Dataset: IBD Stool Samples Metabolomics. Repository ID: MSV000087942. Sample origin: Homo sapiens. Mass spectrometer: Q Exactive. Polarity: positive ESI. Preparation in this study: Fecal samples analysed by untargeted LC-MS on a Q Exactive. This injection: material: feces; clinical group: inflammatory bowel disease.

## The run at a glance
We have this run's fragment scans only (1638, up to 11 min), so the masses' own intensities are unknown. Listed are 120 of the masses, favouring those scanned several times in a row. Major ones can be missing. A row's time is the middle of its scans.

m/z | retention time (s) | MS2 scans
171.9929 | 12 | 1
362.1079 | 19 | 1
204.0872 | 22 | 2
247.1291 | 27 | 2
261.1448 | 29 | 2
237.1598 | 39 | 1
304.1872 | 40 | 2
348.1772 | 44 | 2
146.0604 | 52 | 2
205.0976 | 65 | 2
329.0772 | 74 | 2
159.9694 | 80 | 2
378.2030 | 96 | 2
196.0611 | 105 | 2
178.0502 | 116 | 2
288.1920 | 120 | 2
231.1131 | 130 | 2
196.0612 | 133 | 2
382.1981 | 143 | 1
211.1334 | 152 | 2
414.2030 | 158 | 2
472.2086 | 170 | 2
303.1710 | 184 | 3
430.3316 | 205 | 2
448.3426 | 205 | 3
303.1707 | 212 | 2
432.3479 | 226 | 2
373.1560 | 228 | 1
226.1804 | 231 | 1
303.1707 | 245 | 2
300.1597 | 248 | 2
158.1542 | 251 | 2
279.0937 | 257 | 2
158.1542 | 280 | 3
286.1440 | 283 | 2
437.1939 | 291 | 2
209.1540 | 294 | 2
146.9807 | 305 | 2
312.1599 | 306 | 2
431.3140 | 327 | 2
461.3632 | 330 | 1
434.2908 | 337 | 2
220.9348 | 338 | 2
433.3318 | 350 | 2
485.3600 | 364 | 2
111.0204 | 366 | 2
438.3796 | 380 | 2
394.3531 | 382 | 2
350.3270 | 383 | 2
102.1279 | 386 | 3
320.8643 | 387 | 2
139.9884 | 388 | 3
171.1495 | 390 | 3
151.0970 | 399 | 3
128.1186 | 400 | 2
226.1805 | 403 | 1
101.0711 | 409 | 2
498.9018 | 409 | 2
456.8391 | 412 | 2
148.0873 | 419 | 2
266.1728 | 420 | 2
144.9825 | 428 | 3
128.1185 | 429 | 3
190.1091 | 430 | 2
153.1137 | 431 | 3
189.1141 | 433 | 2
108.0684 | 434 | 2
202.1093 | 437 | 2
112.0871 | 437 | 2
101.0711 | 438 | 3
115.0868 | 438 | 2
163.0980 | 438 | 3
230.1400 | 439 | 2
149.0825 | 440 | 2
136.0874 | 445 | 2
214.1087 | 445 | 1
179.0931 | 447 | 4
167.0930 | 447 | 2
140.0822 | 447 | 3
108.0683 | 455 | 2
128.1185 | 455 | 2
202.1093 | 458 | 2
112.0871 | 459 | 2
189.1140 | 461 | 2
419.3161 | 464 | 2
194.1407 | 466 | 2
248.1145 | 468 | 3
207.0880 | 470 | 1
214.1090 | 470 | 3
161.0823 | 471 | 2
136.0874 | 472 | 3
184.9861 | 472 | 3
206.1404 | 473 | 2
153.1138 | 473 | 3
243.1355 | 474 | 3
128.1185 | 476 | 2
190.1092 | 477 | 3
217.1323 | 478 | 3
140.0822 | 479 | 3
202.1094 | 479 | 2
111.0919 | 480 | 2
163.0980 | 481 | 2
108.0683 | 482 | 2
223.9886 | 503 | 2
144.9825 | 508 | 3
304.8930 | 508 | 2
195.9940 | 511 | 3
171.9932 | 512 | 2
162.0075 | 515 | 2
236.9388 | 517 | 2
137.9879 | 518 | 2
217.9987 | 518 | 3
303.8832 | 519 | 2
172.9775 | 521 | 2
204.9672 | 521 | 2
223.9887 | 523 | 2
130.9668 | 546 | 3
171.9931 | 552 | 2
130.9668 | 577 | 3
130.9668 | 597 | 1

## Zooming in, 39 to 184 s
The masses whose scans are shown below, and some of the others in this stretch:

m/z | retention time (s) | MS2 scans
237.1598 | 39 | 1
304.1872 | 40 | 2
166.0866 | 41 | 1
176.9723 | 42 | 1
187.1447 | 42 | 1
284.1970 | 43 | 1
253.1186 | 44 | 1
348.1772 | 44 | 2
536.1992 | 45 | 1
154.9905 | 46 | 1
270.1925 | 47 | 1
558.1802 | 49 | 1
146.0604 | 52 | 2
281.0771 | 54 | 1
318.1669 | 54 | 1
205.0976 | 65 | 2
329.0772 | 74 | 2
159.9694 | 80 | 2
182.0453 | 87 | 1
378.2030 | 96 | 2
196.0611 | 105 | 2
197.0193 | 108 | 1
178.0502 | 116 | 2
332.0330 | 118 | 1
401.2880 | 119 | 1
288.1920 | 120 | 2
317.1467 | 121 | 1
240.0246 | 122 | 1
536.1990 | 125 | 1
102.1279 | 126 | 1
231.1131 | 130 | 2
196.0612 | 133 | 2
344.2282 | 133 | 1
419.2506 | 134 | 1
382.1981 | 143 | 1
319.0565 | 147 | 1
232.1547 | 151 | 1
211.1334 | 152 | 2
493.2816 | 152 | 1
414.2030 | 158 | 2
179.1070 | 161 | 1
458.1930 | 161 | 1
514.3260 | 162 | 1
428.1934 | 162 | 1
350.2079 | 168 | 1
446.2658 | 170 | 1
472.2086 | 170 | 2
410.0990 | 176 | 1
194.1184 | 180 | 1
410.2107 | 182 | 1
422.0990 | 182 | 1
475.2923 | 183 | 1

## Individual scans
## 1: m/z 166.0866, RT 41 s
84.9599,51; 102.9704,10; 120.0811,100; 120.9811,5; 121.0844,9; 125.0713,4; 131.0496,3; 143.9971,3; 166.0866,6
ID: [M+H]+ of C9H11NO2, probably Phenylalanine, NC(Cc1ccccc1)C(=O)O. Estimated probability 0.83.
Peaks: 120.0811 C8H10N+ phenylalanine immonium; 166.0866 precursor
Structure candidates for C9H11NO2 [M+H]+, most likely first: Phenylalanine, NC(Cc1ccccc1)C(=O)O: 0.83; other: 0.17

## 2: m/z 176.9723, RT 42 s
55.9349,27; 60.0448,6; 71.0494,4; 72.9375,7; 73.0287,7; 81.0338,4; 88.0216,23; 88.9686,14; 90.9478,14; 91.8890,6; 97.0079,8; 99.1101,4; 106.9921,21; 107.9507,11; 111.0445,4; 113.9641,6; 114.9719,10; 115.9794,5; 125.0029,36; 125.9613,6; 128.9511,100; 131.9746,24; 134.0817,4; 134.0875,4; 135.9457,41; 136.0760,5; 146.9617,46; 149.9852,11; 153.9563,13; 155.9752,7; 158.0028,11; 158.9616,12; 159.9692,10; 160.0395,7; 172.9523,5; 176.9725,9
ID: Reads as inorganic or metal-containing ion. Estimated probability 0.80.

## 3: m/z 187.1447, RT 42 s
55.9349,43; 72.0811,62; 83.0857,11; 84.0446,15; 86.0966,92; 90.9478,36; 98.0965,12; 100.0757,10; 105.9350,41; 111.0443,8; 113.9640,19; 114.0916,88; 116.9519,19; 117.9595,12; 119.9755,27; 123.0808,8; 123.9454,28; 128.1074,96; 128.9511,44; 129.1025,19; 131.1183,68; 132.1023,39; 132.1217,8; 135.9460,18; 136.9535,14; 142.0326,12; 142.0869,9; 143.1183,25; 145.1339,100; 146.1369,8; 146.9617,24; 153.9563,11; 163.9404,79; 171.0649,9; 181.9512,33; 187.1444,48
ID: [M+H]+ of C9H18N2O2; probably N-(5-acetamidopentyl)acetamide, CC(=O)NCCCCCNC(C)=O or a near isomer. Estimated probability 0.89.
Peaks: 72.0811 C4H10N+; 83.0857 C6H11+; 84.0446 C4H6NO+; 86.0966 C5H12N+; 98.0965 C6H12N+ (C3H7NO2 lost); 100.0757 C5H10NO+ (C4H9NO lost); 114.0916 C6H12NO+ (C3H7NO lost); 123.0808 C8H11O+; 128.1074 C7H14NO+ (C2H5NO lost); 129.1025 C6H13N2O+ (C3H6O lost); 131.1183 C6H15N2O+ (C3H4O lost); 132.1023 C6H14NO2+ (C3H5N lost); 142.0869 C7H12NO2+ (C2H7N lost); 143.1183 C7H15N2O+ (C2H4O lost); 145.1339 C7H17N2O+ (C2H2O lost); 187.1444 precursor
Structure candidates for C9H18N2O2 [M+H]+, most likely first: N-(5-acetamidopentyl)acetamide, CC(=O)NCCCCCNC(C)=O: 0.45; other: 0.55

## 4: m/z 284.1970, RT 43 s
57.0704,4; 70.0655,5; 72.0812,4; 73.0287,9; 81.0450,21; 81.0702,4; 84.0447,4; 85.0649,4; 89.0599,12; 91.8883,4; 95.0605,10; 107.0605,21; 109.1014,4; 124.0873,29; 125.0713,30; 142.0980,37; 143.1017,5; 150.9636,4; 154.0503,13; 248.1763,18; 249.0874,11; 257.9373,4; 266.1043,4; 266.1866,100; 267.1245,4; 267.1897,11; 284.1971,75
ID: Ion C14H26N3O3+, likely [M+H]+ of C14H25N3O3; structure open. Estimated probability 0.96.
Peaks: 70.0655 C4H8N+; 73.0287 C3H5O2+; 81.0450 C4H5N2+; 84.0447 C4H6NO+; 85.0649 C5H9O+; 95.0605 C5H7N2+; 107.0605 C6H7N2+; 124.0873 C6H10N3+; 125.0713 C6H9N2O+; 142.0980 C6H12N3O+; 154.0503 C7H8NO3+; 248.1763 C14H22N3O+ (2 H2O lost); 266.1866 C14H24N3O2+ (H2O lost); 284.1971 precursor
Structure candidates for C14H25N3O3 [M+H]+, most likely first: CCCCCC(O)CC(=O)NC(CO)Cc1cnc[nH]1 (in silico): 0.07; CCC(O)CCCCC(=O)NC(CO)Cc1cnc[nH]1 (in silico): 0.03; O=C(CCCCCCCO)NC(CO)Cc1cnc[nH]1 (in silico): 0.03; other: 0.87

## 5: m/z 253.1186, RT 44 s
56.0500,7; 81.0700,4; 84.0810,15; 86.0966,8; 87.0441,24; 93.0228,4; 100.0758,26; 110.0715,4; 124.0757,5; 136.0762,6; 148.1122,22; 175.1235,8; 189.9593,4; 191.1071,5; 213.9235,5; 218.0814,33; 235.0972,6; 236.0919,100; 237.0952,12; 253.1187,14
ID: [M+H]+ of C12H16N2O4, probably 5-(5-aminopentanoylamino)-2-hydroxybenzoic acid, NCCCCC(=O)Nc1ccc(O)c(C(=O)O)c1. Estimated probability 0.73.
Peaks: 56.0500 C3H6N+; 81.0700 C6H9+; 84.0810 C5H10N+; 86.0966 C5H12N+; 87.0441 C4H7O2+; 100.0758 C5H10NO+ (piece *C(=O)CCCCN); 124.0757 C7H10NO+; 136.0762 C8H10NO+; 148.1122 C10H14N+; 175.1235 C11H15N2+ (CH2O4 lost); 218.0814 C12H12NO3+ (H2O + NH3 lost); 236.0919 C12H14NO4+ (NH3 lost); 253.1187 precursor
Structure candidates for C12H16N2O4 [M+H]+, most likely first: 5-(5-aminopentanoylamino)-2-hydroxybenzoic acid, NCCCCC(=O)Nc1ccc(O)c(C(=O)O)c1: 0.73; other: 0.27

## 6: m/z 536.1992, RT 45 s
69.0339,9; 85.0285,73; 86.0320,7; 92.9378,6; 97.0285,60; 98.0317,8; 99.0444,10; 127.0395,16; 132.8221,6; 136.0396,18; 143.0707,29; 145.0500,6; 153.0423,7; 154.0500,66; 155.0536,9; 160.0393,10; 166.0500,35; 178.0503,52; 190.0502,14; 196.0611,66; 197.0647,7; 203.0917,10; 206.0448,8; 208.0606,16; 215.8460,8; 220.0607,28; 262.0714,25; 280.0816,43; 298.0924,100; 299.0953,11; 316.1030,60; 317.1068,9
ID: Best ion formula, uncertain: C22H34NO14+. Estimated probability 0.65.
Peaks: 69.0339 C4H5O+; 85.0285 C4H5O2+; 97.0285 C5H5O2+; 99.0444 C5H7O2+; 127.0395 C6H7O3+; 136.0396 C7H6NO2+; 143.0707 C7H11O3+; 145.0500 C6H9O4+; 154.0500 C7H8NO3+; 160.0393 C9H6NO2+; 166.0500 C8H8NO3+; 178.0503 C9H8NO3+; 190.0502 C10H8NO3+; 196.0611 C9H10NO4+; 203.0917 C9H15O5+; 206.0448 C10H8NO4+; 208.0606 C10H10NO4+; 220.0607 C11H10NO4+; 262.0714 C13H12NO5+; 280.0816 C13H14NO6+; 298.0924 C13H16NO7+; 316.1030 C13H18NO8+

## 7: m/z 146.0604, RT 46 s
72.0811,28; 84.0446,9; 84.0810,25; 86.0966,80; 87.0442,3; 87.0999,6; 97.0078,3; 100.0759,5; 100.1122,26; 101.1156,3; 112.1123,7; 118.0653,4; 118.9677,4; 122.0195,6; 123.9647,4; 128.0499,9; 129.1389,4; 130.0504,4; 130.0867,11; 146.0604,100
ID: Ion formula C9H8NO+; adduct and structure open. May be an in-source fragment. Much of the strong signal is not assigned to this ion.

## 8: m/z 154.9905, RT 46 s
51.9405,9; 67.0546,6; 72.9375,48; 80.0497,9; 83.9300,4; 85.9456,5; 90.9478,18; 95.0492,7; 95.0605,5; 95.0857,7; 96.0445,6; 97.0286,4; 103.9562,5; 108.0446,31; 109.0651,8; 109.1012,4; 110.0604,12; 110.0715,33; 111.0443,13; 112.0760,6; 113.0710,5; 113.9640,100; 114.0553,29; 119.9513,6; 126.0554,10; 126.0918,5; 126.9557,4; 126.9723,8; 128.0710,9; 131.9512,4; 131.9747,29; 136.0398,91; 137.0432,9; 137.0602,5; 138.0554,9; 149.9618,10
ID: Likely iron adduct ion: FeC4H7N2O+. Estimated probability 0.97.

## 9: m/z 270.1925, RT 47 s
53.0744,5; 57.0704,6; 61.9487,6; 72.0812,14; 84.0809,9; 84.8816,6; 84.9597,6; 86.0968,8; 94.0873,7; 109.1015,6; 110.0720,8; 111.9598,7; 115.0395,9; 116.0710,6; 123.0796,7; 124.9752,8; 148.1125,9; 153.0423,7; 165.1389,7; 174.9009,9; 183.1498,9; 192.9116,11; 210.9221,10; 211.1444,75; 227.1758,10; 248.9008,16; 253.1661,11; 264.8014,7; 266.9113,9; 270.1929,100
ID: Ion C12H24N5O2+, likely [M+H]+ of C12H23N5O2; structure open. This scan alone may not settle the call. Estimated probability 0.70.
Peaks: 57.0704 C4H9+; 72.0812 C4H10N+; 84.0809 C5H10N+; 86.0968 C5H12N+; 109.1015 C8H13+; 110.0720 C5H8N3+; 116.0710 C5H10NO2+; 148.1125 C10H14N+; 165.1389 C10H17N2+; 183.1498 C10H19N2O+ (C2H5N3O lost); 211.1444 C11H19N2O2+ (CH5N3 lost); 253.1661 C12H21N4O2+ (NH3 lost); 270.1929 precursor
Structure candidates for C12H23N5O2 [M+H]+, most likely first: cyclo(L-Leu-Arg), CC(C)CC1NC(=O)C(CCCNC(=N)N)NC1=O: 0.21; CCC(C)C1NC(=O)C(CCCNC(=N)N)NC1=O (in silico): 0.03; other: 0.76

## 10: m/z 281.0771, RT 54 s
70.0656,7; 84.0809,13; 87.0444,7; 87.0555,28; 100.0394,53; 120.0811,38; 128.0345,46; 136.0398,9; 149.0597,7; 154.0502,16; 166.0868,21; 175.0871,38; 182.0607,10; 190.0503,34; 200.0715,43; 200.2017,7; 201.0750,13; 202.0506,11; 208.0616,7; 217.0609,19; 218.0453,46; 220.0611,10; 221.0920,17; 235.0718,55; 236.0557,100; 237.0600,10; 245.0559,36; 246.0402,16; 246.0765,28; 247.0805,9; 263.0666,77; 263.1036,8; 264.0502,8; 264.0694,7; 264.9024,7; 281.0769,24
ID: Ion formula C12H13N2O6+; adduct and structure open. Estimated probability 1.00.
Peaks: 70.0656 C4H8N+; 87.0444 C4H7O2+; 87.0555 C3H7N2O+; 100.0394 C4H6NO2+; 120.0811 C8H10N+; 128.0345 C5H6NO3+; 136.0398 C7H6NO2+; 149.0597 C9H9O2+; 154.0502 C7H8NO3+; 166.0868 C9H12NO2+; 175.0871 C10H11N2O+; 190.0503 C10H8NO3+ (C2H5NO3 lost); 202.0506 C11H8NO3+ (CH5NO3 lost); 208.0616 C10H10NO4+ (C2H3NO2 lost); 217.0609 C11H9N2O3+ (CH2O2 + H2O lost); 218.0453 C11H8NO4+ (CH5NO2 lost); 220.0611 C11H10NO4+ (CH3NO2 lost); 235.0718 C11H11N2O4+ (CH2O2 lost); 236.0557 C11H10NO5+ (CH3NO lost); 245.0559 C12H9N2O4+ (2 H2O lost); 246.0402 C12H8NO5+ (H2O + NH3 lost); 263.0666 C12H11N2O5+ (H2O lost); 264.0502 C12H10NO6+ (NH3 lost); 281.0769 precursor

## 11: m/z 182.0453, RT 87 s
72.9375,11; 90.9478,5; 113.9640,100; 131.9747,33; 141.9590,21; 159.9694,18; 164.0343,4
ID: Ion formula C8H8NO4+; adduct and structure open. This scan alone may not settle the call. Much of the strong signal is not assigned to this ion.

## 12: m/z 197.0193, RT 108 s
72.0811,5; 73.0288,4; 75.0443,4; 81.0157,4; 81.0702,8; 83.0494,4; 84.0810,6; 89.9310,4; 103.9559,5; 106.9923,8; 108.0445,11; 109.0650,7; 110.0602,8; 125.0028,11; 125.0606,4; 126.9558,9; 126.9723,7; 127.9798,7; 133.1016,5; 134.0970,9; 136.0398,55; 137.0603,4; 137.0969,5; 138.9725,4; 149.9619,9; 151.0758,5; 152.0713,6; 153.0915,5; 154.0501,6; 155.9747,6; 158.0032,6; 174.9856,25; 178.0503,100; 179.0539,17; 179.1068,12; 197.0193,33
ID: Unknown.

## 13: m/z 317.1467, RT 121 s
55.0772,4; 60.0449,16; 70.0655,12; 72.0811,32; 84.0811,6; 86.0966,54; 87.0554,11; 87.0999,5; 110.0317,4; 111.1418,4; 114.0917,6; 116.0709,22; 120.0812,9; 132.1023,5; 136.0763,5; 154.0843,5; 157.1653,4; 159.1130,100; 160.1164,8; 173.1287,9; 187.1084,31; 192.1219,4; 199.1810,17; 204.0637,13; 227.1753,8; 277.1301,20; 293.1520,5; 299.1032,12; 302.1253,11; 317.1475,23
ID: [M+Na]+ of C15H22N2O4; a weak lead is H-Tyr-Leu-OH, CC(C)CC(NC(=O)C(N)Cc1ccc(O)cc1)C(=O)O or something close to it. This ion alone may not settle the call. Estimated probability 0.64.
Peaks: 60.0449 C2H6NO+; 70.0655 C4H8N+; 72.0811 C4H10N+; 84.0811 C5H10N+; 86.0966 C5H12N+; 87.0554 C3H7N2O+; 114.0917 C6H12NO+; 116.0709 C5H10NO2+; 120.0812 C8H10N+; 132.1023 C6H14NO2+; 136.0763 C8H10NO+; 154.0843 C6H13NNaO2+; 159.1130 C7H15N2O2+; 173.1287 C8H17N2O2+; 187.1084 C8H15N2O3+; 204.0637 C9H11NNaO3+; 277.1301 C13H20NNaO4+•; 302.1253 C14H19N2NaO4+•; 317.1475 precursor

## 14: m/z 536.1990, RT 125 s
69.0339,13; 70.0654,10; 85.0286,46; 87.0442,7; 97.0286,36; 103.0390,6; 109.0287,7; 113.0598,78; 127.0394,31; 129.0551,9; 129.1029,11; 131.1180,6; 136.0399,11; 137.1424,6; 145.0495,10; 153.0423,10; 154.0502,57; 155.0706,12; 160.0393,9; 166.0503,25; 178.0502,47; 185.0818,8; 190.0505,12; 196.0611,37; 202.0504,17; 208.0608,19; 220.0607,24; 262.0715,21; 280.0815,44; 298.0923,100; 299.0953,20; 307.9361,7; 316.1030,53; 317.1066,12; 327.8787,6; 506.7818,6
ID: Best ion formula, uncertain: C22H34NO14+. Estimated probability 0.65.
Peaks: 69.0339 C4H5O+; 70.0654 C4H8N+; 85.0286 C4H5O2+; 87.0442 C4H7O2+; 97.0286 C5H5O2+; 103.0390 C4H7O3+; 109.0287 C6H5O2+; 113.0598 C6H9O2+; 127.0394 C6H7O3+; 129.0551 C6H9O3+; 136.0399 C7H6NO2+; 145.0495 C6H9O4+; 154.0502 C7H8NO3+; 155.0706 C8H11O3+; 160.0393 C9H6NO2+; 166.0503 C8H8NO3+; 178.0502 C9H8NO3+; 185.0818 C9H13O4+; 190.0505 C10H8NO3+; 196.0611 C9H10NO4+; 202.0504 C11H8NO3+; 208.0608 C10H10NO4+; 220.0607 C11H10NO4+; 262.0715 C13H12NO5+; 280.0815 C13H14NO6+; 298.0923 C13H16NO7+; 316.1030 C13H18NO8+

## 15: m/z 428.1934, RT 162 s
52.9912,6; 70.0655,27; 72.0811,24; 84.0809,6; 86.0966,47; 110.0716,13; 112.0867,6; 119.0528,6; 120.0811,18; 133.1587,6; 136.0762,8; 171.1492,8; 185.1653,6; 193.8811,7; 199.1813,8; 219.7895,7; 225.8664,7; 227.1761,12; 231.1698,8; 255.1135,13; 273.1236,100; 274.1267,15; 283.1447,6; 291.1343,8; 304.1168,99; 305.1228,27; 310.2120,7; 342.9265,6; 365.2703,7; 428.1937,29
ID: Fragments with one fitting formula: 171.1492 C9H19N2O+, 136.0762 C8H10NO+, 120.0811 C8H10N+, 112.0867 C5H10N3+, 110.0716 C5H8N3+, 86.0966 C5H12N+, 84.0809 C5H10N+, 72.0811 C4H10N+, 70.0655 C4H8N+. Possible markers: 120.0811 (phenylalanine immonium), 86.0966 (leucine or isoleucine immonium), 70.0655 (proline immonium). Formula candidates: C21H26N5O5+, score 0.38.

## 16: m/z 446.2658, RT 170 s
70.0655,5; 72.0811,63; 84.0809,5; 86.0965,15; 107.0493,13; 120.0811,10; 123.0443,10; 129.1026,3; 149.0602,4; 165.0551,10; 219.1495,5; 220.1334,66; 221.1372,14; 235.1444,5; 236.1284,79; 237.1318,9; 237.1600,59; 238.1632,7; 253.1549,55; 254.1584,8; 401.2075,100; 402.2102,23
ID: Best ion formula, uncertain: C24H36N3O5+. Estimated probability 0.83.
Peaks: 70.0655 C4H8N+; 72.0811 C4H10N+; 84.0809 C5H10N+; 86.0965 C5H12N+; 107.0493 C7H7O+; 120.0811 C8H10N+; 123.0443 C7H7O2+; 165.0551 C9H9O3+; 219.1495 C13H19N2O+; 220.1334 C13H18NO2+; 235.1444 C13H19N2O2+; 236.1284 C13H18NO3+; 237.1600 C13H21N2O2+; 253.1549 C13H21N2O3+; 401.2075 C22H29N2O5+ (C2H7N lost)

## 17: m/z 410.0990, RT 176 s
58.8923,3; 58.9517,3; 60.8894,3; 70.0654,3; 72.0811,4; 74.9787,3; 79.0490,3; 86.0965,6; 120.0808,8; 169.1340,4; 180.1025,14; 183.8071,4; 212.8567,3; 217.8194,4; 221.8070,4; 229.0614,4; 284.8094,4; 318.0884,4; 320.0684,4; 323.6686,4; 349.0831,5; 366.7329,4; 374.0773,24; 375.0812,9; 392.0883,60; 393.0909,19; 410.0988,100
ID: Ion C20H16N3O7+, likely [M+H]+ of C20H15N3O7; structure open. This scan alone may not settle the call. Estimated probability 0.90.
Peaks: 70.0654 C4H8N+; 120.0808 C8H10N+; 229.0614 C12H9N2O3+; 318.0884 C18H12N3O3+ (C2H4O4 lost); 349.0831 C19H13N2O5+ (CH3NO2 lost); 374.0773 C20H12N3O5+ (2 H2O lost); 392.0883 C20H14N3O6+ (H2O lost); 410.0988 precursor

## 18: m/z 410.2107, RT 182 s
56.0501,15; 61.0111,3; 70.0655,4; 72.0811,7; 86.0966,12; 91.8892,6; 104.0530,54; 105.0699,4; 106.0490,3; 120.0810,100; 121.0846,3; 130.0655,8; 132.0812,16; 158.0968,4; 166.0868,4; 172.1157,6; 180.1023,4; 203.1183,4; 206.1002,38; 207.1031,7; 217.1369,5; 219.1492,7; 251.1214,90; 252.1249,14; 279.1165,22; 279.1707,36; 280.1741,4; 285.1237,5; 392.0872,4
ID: Ion C20H32N3O4S+, likely [M+H]+ of C20H31N3O4S; structure open. Estimated probability 0.99.
Peaks: 56.0501 C3H6N+; 70.0655 C4H8N+; 72.0811 C4H10N+; 86.0966 C5H12N+; 104.0530 C4H10NS+; 105.0699 C8H9+; 120.0810 C8H10N+; 130.0655 C9H8N+; 132.0812 C9H10N+; 158.0968 C11H12N+; 166.0868 C9H12NO2+; 172.1157 C9H18NS+; 203.1183 C12H15N2O+; 206.1002 C12H16NS+; 217.1369 C10H21N2OS+; 219.1492 C13H19N2O+; 251.1214 C13H19N2OS+; 279.1165 C14H19N2O2S+; 279.1707 C15H23N2O3+

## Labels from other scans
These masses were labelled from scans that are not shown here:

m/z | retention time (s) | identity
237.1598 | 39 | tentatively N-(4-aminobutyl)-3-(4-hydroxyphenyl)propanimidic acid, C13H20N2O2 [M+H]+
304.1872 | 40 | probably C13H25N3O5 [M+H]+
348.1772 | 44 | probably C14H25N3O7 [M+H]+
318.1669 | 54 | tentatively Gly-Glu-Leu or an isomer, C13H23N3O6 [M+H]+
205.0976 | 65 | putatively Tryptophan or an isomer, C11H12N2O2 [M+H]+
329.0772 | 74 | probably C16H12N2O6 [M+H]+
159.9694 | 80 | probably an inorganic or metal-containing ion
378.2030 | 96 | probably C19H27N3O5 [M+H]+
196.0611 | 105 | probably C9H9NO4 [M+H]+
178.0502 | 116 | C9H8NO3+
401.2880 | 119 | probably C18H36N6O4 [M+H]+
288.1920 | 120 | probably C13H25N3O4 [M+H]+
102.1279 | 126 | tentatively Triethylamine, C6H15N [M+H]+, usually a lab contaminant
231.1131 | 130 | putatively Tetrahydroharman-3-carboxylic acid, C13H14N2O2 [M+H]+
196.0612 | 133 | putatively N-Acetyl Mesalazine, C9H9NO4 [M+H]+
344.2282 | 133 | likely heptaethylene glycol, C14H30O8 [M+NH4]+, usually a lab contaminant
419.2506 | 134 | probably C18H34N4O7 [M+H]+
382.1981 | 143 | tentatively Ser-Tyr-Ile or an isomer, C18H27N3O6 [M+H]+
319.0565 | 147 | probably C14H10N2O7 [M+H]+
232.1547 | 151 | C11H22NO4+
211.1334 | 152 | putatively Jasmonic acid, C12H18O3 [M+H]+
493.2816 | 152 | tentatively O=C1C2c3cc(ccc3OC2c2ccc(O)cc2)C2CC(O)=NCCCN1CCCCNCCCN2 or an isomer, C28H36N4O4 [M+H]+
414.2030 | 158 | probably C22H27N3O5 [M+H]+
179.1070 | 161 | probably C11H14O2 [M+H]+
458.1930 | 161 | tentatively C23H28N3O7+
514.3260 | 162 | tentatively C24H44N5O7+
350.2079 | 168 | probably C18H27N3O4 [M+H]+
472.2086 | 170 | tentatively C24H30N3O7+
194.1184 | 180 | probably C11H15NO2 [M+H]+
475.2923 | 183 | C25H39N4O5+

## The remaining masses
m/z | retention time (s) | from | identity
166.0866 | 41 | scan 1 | likely Phenylalanine, C9H11NO2 [M+H]+
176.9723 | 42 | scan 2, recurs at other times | probably an inorganic or metal-containing ion (perhaps background, or a peak's tail)
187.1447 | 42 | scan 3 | likely N-(5-acetamidopentyl)acetamide or an isomer, C9H18N2O2 [M+H]+
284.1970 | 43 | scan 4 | probably C14H25N3O3 [M+H]+
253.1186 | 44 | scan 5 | likely 5-(5-aminopentanoylamino)-2-hydroxybenzoic acid, C12H16N2O4 [M+H]+
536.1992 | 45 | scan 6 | tentatively C22H34NO14+
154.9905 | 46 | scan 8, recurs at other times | probably an iron adduct ion (perhaps background, or a peak's tail)
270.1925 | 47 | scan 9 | probably C12H23N5O2 [M+H]+
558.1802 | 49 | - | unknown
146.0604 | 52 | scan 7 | probably C9H8NO+ (the spectrum may be mixed)
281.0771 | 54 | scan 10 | C12H13N2O6+
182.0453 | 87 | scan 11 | probably C8H8NO4+ (the spectrum may be mixed)
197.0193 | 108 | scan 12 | unknown
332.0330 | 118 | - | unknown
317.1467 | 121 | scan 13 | tentatively H-Tyr-Leu-OH or an isomer, C15H22N2O4 [M+Na]+
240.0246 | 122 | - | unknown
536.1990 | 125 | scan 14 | tentatively C22H34NO14+
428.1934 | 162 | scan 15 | unknown
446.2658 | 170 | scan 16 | tentatively C24H36N3O5+
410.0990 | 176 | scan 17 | probably C20H15N3O7 [M+H]+
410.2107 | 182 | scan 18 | probably C20H31N3O4S [M+H]+
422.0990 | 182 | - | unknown